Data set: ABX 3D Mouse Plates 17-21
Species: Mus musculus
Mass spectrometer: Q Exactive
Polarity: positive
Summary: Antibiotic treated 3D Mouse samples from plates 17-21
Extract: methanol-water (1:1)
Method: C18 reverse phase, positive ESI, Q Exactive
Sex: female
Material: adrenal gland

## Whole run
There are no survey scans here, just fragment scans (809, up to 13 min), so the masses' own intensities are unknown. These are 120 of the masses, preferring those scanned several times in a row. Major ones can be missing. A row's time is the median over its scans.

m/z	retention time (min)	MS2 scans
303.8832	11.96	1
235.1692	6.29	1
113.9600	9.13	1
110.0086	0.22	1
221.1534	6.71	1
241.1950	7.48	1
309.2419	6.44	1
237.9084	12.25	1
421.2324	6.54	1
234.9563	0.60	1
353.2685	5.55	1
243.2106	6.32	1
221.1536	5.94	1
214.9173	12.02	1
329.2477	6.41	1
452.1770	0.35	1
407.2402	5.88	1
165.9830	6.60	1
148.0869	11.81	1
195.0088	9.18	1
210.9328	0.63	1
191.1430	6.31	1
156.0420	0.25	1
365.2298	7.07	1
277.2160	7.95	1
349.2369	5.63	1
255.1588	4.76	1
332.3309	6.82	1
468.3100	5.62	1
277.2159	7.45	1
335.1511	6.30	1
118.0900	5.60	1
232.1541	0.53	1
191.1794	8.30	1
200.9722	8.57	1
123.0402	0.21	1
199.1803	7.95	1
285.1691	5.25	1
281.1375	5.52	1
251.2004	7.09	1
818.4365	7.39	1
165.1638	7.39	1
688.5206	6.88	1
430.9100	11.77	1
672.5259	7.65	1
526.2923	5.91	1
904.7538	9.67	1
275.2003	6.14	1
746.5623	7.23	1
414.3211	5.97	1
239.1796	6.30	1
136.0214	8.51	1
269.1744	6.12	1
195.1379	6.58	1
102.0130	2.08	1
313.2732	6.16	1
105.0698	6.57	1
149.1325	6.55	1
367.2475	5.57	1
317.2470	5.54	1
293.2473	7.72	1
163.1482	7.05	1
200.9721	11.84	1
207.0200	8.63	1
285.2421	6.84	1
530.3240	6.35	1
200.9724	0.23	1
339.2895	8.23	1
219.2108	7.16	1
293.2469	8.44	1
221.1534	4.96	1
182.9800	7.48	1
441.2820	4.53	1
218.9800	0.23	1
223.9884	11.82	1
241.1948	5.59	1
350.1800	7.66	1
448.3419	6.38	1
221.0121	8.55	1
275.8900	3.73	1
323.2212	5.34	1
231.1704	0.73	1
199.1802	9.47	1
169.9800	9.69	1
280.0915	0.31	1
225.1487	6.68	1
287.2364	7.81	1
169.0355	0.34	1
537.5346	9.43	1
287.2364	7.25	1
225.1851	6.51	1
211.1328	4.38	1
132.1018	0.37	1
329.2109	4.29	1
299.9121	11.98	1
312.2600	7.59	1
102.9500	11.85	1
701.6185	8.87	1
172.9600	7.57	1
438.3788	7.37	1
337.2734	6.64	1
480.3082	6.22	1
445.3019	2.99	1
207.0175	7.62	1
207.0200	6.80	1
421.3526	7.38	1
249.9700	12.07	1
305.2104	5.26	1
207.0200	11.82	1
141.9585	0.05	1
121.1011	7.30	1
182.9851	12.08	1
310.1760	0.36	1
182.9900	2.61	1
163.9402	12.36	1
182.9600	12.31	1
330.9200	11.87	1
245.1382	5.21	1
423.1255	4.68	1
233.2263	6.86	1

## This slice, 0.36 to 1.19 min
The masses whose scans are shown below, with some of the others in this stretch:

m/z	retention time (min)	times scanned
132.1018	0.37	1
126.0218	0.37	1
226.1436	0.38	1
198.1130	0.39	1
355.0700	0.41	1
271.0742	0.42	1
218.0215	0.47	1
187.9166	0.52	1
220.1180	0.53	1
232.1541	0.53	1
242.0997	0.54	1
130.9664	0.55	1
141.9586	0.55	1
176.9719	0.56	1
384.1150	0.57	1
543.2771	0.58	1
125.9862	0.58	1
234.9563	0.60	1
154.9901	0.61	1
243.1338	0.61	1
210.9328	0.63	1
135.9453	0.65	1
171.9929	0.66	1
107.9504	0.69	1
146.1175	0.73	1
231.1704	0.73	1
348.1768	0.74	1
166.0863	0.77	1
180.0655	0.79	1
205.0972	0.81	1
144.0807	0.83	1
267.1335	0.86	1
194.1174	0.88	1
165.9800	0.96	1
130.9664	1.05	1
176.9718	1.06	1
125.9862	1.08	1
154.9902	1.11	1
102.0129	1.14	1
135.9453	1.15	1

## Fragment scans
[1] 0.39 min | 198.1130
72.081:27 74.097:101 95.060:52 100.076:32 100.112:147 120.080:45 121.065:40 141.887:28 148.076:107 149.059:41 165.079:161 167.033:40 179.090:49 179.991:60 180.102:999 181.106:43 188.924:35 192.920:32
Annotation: [M+H]+ of C10H15NO3; a weak lead is Metanephrine, CNCC(O)c1ccc(O)c(OC)c1 or something close to it. (p = 0.58). Class: Phenols.
Peaks: 74.097 = C4H12N+ | 100.112 = C6H14N+ loss of C4H2O3 | 120.080 = C8H10N+ loss of C2H6O3 | 148.076 = C9H10NO+ | 149.059 = C9H9O2+ | 165.079 = C9H11NO2+• | 180.102 = C10H14NO2+ loss of H2O
Candidates for C10H15NO3 [M+H]+, with the chance of each: Metanephrine, CNCC(O)c1ccc(O)c(OC)c1: 0.32 | 5-[1-hydroxy-2-(methylamino)ethyl]-2-methoxyphenol, CNCC(O)c1ccc(OC)c(O)c1: 0.04 | other: 0.64

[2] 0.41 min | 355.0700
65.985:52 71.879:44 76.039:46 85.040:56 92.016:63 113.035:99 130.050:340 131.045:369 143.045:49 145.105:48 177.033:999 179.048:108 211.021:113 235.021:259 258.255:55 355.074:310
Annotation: By mass alone: 130.050 C5H8NO3+, 113.035 C4H5N2O2+, 85.040 C3H5N2O+.

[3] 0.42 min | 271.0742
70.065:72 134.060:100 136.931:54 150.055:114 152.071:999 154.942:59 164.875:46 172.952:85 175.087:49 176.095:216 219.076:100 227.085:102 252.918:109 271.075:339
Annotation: Tentative composition C11H15N2O4S+. (p = 0.75).
Peaks: 70.065 = C4H8N+ | 134.060 = C8H8NO+ | 150.055 = C8H8NO2+ | 152.071 = C8H10NO2+ | 175.087 = C10H11N2O+ loss of CH4O3S | 176.095 = C10H12N2O+• | 219.076 = C11H11N2O3+ | 227.085 = C10H15N2O2S+ loss of CO2 | 271.075 = C11H15N2O4S+ precursor
Candidates for C11H14N2O4S [M+H]+, with the chance of each: Cc1ncc(CO)c(C2NC(C(=O)O)CS2)c1O: 0.38 | other: 0.62

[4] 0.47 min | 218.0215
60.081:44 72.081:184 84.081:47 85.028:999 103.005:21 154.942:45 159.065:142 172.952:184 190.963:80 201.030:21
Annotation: By mass alone: 85.028 C4H5O2+.

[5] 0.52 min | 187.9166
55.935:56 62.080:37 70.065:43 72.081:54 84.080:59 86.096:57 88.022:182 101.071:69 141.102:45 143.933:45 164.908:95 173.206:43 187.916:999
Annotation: Reads as inorganic or metal-containing ion. This scan alone may not settle the call. (p = 0.78)

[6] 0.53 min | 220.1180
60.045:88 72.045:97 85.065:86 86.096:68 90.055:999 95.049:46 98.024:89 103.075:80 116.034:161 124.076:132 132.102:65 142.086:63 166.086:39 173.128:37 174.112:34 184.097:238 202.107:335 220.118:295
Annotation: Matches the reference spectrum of pantothenic acid. Formula C9H17NO5, ion [M+H]+, structure CC(C)(CO)C(O)C(=O)NCCC(=O)O.
Peaks: 72.045 = C3H6NO+ | 85.065 = C5H9O+ | 86.096 = C5H12N+ | 90.055 = C3H8NO2+ | 95.049 = C6H7O+ | 98.024 = C4H4NO2+ | 103.075 = C5H11O2+ (piece *C(O)C(C)(C)CO) | 116.034 = C4H6NO3+ (piece *C(=O)NCCC(=O)O) | 124.076 = C7H10NO+ | 142.086 = C7H12NO2+ loss of C2H6O3 | 166.086 = C9H12NO2+ loss of 3 H2O | 174.112 = C8H16NO3+ loss of CH2O2 | 184.097 = C9H14NO3+ loss of 2 H2O | 202.107 = C9H16NO4+ loss of H2O | 220.118 = C9H18NO5+ precursor

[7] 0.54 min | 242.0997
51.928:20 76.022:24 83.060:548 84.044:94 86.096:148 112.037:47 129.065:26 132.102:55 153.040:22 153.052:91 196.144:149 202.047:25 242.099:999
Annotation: Appears at about the same time as scan 6, and the two masses fit one molecule, C9H17NO5, as [M+H]+ there and [M+Na]+ here. That would make the ion C9H17NNaO5+.

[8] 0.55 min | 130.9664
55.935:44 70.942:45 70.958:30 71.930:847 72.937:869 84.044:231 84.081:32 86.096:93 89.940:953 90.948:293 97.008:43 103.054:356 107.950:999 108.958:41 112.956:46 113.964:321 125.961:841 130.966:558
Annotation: Reads as inorganic or metal-containing ion. (p = 0.80)

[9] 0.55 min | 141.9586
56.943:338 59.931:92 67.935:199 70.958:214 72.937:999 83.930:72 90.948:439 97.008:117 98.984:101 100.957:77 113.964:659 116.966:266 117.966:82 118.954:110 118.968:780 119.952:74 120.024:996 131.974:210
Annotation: Reads as inorganic or metal-containing ion. (p = 0.80)

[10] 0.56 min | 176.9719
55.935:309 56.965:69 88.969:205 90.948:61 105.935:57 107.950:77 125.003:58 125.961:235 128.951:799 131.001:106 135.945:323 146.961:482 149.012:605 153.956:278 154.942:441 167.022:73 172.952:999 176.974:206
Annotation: Likely iron adduct ion: FeC4H6N2ONa+. This scan alone may not settle the call. (p = 0.93)

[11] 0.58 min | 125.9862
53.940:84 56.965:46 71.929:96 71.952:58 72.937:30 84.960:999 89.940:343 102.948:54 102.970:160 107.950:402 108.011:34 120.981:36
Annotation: Reads as inorganic or metal-containing ion. (p = 0.80)

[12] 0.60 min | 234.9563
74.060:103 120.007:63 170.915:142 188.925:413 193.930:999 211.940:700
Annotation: Reads as inorganic or metal-containing ion. (p = 0.80)

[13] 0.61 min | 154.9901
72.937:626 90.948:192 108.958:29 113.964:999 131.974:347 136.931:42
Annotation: Reads as inorganic or metal-containing ion. (p = 0.80)

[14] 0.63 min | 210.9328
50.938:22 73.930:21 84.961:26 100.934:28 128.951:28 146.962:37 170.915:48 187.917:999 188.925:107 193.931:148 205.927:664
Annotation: Reads as inorganic or metal-containing ion. (p = 0.80)

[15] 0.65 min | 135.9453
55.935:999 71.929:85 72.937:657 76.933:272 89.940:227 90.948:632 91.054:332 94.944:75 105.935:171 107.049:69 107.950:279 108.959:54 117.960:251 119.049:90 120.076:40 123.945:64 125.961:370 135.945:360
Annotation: Reads as inorganic or metal-containing ion. (p = 0.80)

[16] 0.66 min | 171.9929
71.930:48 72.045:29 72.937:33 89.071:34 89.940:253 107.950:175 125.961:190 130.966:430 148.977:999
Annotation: Reads as inorganic or metal-containing ion. (p = 0.80)

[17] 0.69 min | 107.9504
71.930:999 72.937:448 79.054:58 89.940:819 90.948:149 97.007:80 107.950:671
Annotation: Reads as inorganic or metal-containing ion. (p = 0.80)

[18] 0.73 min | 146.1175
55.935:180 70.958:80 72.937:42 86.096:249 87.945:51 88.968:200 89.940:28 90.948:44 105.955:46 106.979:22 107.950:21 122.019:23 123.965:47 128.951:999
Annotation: Composition C7H16NO2+; not identified further. Much of the strong signal is not assigned to this ion.

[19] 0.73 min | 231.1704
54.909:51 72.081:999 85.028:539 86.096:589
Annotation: C11H23N2O3+; most likely C11H22N2O3 as [M+H]+. No structure assigned. (p = 0.98). Class: Carboxylic acids and derivatives.
Peaks: 72.081 = C4H10N+ | 85.028 = C4H5O2+ | 86.096 = C5H12N+
Candidates for C11H22N2O3 [M+H]+, with the chance of each: Valylleucine, CC(C)CC(NC(=O)C(N)C(C)C)C(=O)O: 0.07 | ValylIsoleucine, CCC(C)C(NC(=O)C(N)C(C)C)C(=O)O: 0.07 | other: 0.86

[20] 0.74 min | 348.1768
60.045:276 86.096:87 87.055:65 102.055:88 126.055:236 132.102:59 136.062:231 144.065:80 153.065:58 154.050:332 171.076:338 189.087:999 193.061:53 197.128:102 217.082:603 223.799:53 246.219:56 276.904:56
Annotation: C14H26N3O7+; most likely C14H25N3O7 as [M+H]+. No structure assigned. (p = 0.98). Class: Carboxylic acids and derivatives.
Peaks: 60.045 = C2H6NO+ | 86.096 = C5H12N+ | 87.055 = C3H7N2O+ | 102.055 = C4H8NO2+ | 126.055 = C6H8NO2+ | 132.102 = C6H14NO2+ | 144.065 = C6H10NO3+ | 154.050 = C7H8NO3+ | 171.076 = C7H11N2O3+ | 189.087 = C7H13N2O4+ | 197.128 = C10H17N2O2+ | 217.082 = C8H13N2O5+
Candidates for C14H25N3O7 [M+H]+, with the chance of each: Ser-Glu-Leu, CC(C)CC(NC(=O)C(CCC(=O)O)NC(=O)C(N)CO)C(=O)O: 0.24 | Ser-Glu-Ile, CCC(C)C(NC(=O)C(CCC(=O)O)NC(=O)C(N)CO)C(=O)O: 0.07 | other: 0.69

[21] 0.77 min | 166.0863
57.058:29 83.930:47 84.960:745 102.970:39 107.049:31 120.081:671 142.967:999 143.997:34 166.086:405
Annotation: Composition C9H12NO2+; not identified further. Much of the strong signal is not assigned to this ion.

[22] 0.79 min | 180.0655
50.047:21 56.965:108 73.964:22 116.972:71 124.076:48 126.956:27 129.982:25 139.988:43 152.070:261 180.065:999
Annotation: C9H10NO3+; most likely C9H9NO3 as [M+H]+. No structure assigned. This scan alone may not settle the call. (p = 0.78).
Peaks: 124.076 = C7H10NO+ loss of C2O2 | 152.070 = C8H10NO2+ loss of CO | 180.065 = C9H10NO3+ precursor
Candidates for C9H9NO3 [M+H]+, with the chance of each: 5,7-dihydroxy-2,4-dihydro-1H-isoquinolin-3-one, O=C1Cc2c(O)cc(O)cc2CN1: 0.16 | 6-methoxy-4H-1,4-benzoxazin-3-one, COc1ccc2c(c1)NC(=O)CO2: 0.05 | other: 0.79

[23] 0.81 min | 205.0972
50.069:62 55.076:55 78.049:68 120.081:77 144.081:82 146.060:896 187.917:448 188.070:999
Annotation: Likely Tryptophan, NC(Cc1c[nH]c2ccccc12)C(=O)O (C11H12N2O2, [M+H]+). (p = 0.80). Class: Indoles and derivatives.
Peaks: 120.081 = C8H10N+ loss of C3H3NO2 | 144.081 = C10H10N+ loss of CH3NO2 | 146.060 = C9H8NO+ loss of C2H5NO | 188.070 = C11H10NO2+ loss of NH3
Candidates for C11H12N2O2 [M+H]+, with the chance of each: Tryptophan, NC(Cc1c[nH]c2ccccc12)C(=O)O: 0.80 | other: 0.20

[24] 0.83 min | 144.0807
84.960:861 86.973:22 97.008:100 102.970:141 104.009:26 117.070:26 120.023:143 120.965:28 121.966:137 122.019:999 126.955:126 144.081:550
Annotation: Reads as inorganic or metal-containing ion. This scan alone may not settle the call. (p = 0.77)

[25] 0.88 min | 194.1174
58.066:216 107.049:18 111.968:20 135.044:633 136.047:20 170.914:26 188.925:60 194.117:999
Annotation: [M]+ of C11H16NO2; best candidate, uncertain: (4-carboxyphenyl)methyl-trimethylazanium, C[N+](C)(C)Cc1ccc(C(=O)O)cc1. (p = 0.57).
Peaks: 58.066 = C3H8N+ | 135.044 = C8H7O2+ loss of C3H9N | 194.117 = C11H16NO2+ precursor
Candidates for C11H16NO2 [M]+, with the chance of each: (4-carboxyphenyl)methyl-trimethylazanium, C[N+](C)(C)Cc1ccc(C(=O)O)cc1: 0.57 | (3-carboxyphenyl)methyl-trimethylazanium, C[N+](C)(C)Cc1cccc(C(=O)O)c1: 0.06 | other: 0.37

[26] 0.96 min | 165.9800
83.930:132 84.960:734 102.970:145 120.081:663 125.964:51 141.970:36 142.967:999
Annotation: Reads as inorganic or metal-containing ion. (p = 0.80)

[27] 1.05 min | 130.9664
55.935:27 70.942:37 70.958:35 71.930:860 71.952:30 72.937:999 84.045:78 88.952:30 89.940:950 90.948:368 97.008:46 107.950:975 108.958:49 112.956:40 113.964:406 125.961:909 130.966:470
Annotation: Reads as inorganic or metal-containing ion. (p = 0.80)

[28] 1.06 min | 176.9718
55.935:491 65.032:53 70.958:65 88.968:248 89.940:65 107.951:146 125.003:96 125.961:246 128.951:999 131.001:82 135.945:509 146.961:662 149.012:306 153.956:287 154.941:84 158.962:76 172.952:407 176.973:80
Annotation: Reads as inorganic or metal-containing ion. (p = 0.80)

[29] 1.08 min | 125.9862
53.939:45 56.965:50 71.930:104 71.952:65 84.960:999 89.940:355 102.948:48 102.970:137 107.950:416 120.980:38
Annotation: Reads as inorganic or metal-containing ion. (p = 0.80)

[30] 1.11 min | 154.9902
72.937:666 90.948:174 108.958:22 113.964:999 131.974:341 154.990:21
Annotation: Reads as inorganic or metal-containing ion. (p = 0.80)

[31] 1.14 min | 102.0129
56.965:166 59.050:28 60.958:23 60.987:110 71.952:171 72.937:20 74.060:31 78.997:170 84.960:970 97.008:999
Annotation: Reads as inorganic or metal-containing ion. (p = 0.80)

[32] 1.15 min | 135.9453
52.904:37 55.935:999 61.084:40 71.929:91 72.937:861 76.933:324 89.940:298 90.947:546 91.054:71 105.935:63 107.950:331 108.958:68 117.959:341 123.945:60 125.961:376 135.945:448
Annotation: Reads as inorganic or metal-containing ion. (p = 0.80)

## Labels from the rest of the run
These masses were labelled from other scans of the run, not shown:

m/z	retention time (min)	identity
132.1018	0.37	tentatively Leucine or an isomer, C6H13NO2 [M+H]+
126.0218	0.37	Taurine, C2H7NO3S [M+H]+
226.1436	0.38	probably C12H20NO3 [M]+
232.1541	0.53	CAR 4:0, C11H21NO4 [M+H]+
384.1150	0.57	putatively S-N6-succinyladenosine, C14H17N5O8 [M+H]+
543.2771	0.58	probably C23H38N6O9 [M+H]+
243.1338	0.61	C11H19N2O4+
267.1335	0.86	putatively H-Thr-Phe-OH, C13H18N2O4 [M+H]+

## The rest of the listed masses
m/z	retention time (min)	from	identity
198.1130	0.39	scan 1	tentatively Metanephrine or an isomer, C10H15NO3 [M+H]+
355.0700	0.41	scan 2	unknown
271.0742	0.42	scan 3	tentatively C11H15N2O4S+
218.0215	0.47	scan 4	unknown
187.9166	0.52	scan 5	probably an inorganic or metal-containing ion
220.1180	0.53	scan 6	putatively pantothenic acid, C9H17NO5 [M+H]+
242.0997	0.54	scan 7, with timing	probably [M+Na]+ of the molecule that gives 220.1180 (putatively pantothenic acid)
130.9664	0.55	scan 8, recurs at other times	probably an inorganic or metal-containing ion (perhaps background, or a peak's tail)
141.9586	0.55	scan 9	probably an inorganic or metal-containing ion
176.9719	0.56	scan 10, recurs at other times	probably an iron adduct ion (perhaps background, or a peak's tail)
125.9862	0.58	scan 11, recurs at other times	probably an inorganic or metal-containing ion (perhaps background, or a peak's tail)
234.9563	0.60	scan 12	probably an inorganic or metal-containing ion
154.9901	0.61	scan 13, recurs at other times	probably an inorganic or metal-containing ion (perhaps background, or a peak's tail)
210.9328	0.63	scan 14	probably an inorganic or metal-containing ion
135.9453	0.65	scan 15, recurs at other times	probably an inorganic or metal-containing ion (perhaps background, or a peak's tail)
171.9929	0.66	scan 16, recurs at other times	probably an inorganic or metal-containing ion (perhaps background, or a peak's tail)
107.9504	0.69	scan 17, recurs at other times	probably an inorganic or metal-containing ion (perhaps background, or a peak's tail)
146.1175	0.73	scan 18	probably C7H16NO2+ (the spectrum may be mixed)
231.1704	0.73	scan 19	probably C11H22N2O3 [M+H]+
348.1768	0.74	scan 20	probably C14H25N3O7 [M+H]+
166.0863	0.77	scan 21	probably C9H12NO2+ (the spectrum may be mixed)
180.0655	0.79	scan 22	probably C9H9NO3 [M+H]+
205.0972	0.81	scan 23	likely Tryptophan, C11H12N2O2 [M+H]+
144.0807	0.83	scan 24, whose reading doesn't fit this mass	unknown
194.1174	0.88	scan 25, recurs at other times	tentatively (4-carboxyphenyl)methyl-trimethylazanium, C11H16NO2 [M]+, usually a lab contaminant (perhaps background, or a peak's tail)
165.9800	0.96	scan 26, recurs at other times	probably an inorganic or metal-containing ion (perhaps background, or a peak's tail)
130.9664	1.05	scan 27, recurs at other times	probably an inorganic or metal-containing ion (perhaps background, or a peak's tail)
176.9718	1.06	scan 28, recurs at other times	probably an inorganic or metal-containing ion (perhaps background, or a peak's tail)
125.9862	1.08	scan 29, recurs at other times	probably an inorganic or metal-containing ion (perhaps background, or a peak's tail)
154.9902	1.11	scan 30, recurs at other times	probably an inorganic or metal-containing ion (perhaps background, or a peak's tail)
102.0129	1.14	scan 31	probably an inorganic or metal-containing ion
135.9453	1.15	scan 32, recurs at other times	probably an inorganic or metal-containing ion (perhaps background, or a peak's tail)

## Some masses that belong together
- At 0.53 min, 2 masses probably come from one molecule, putatively pantothenic acid (C9H17NO5): 220.1180 [M+H]+ and 242.0997 [M+Na]+.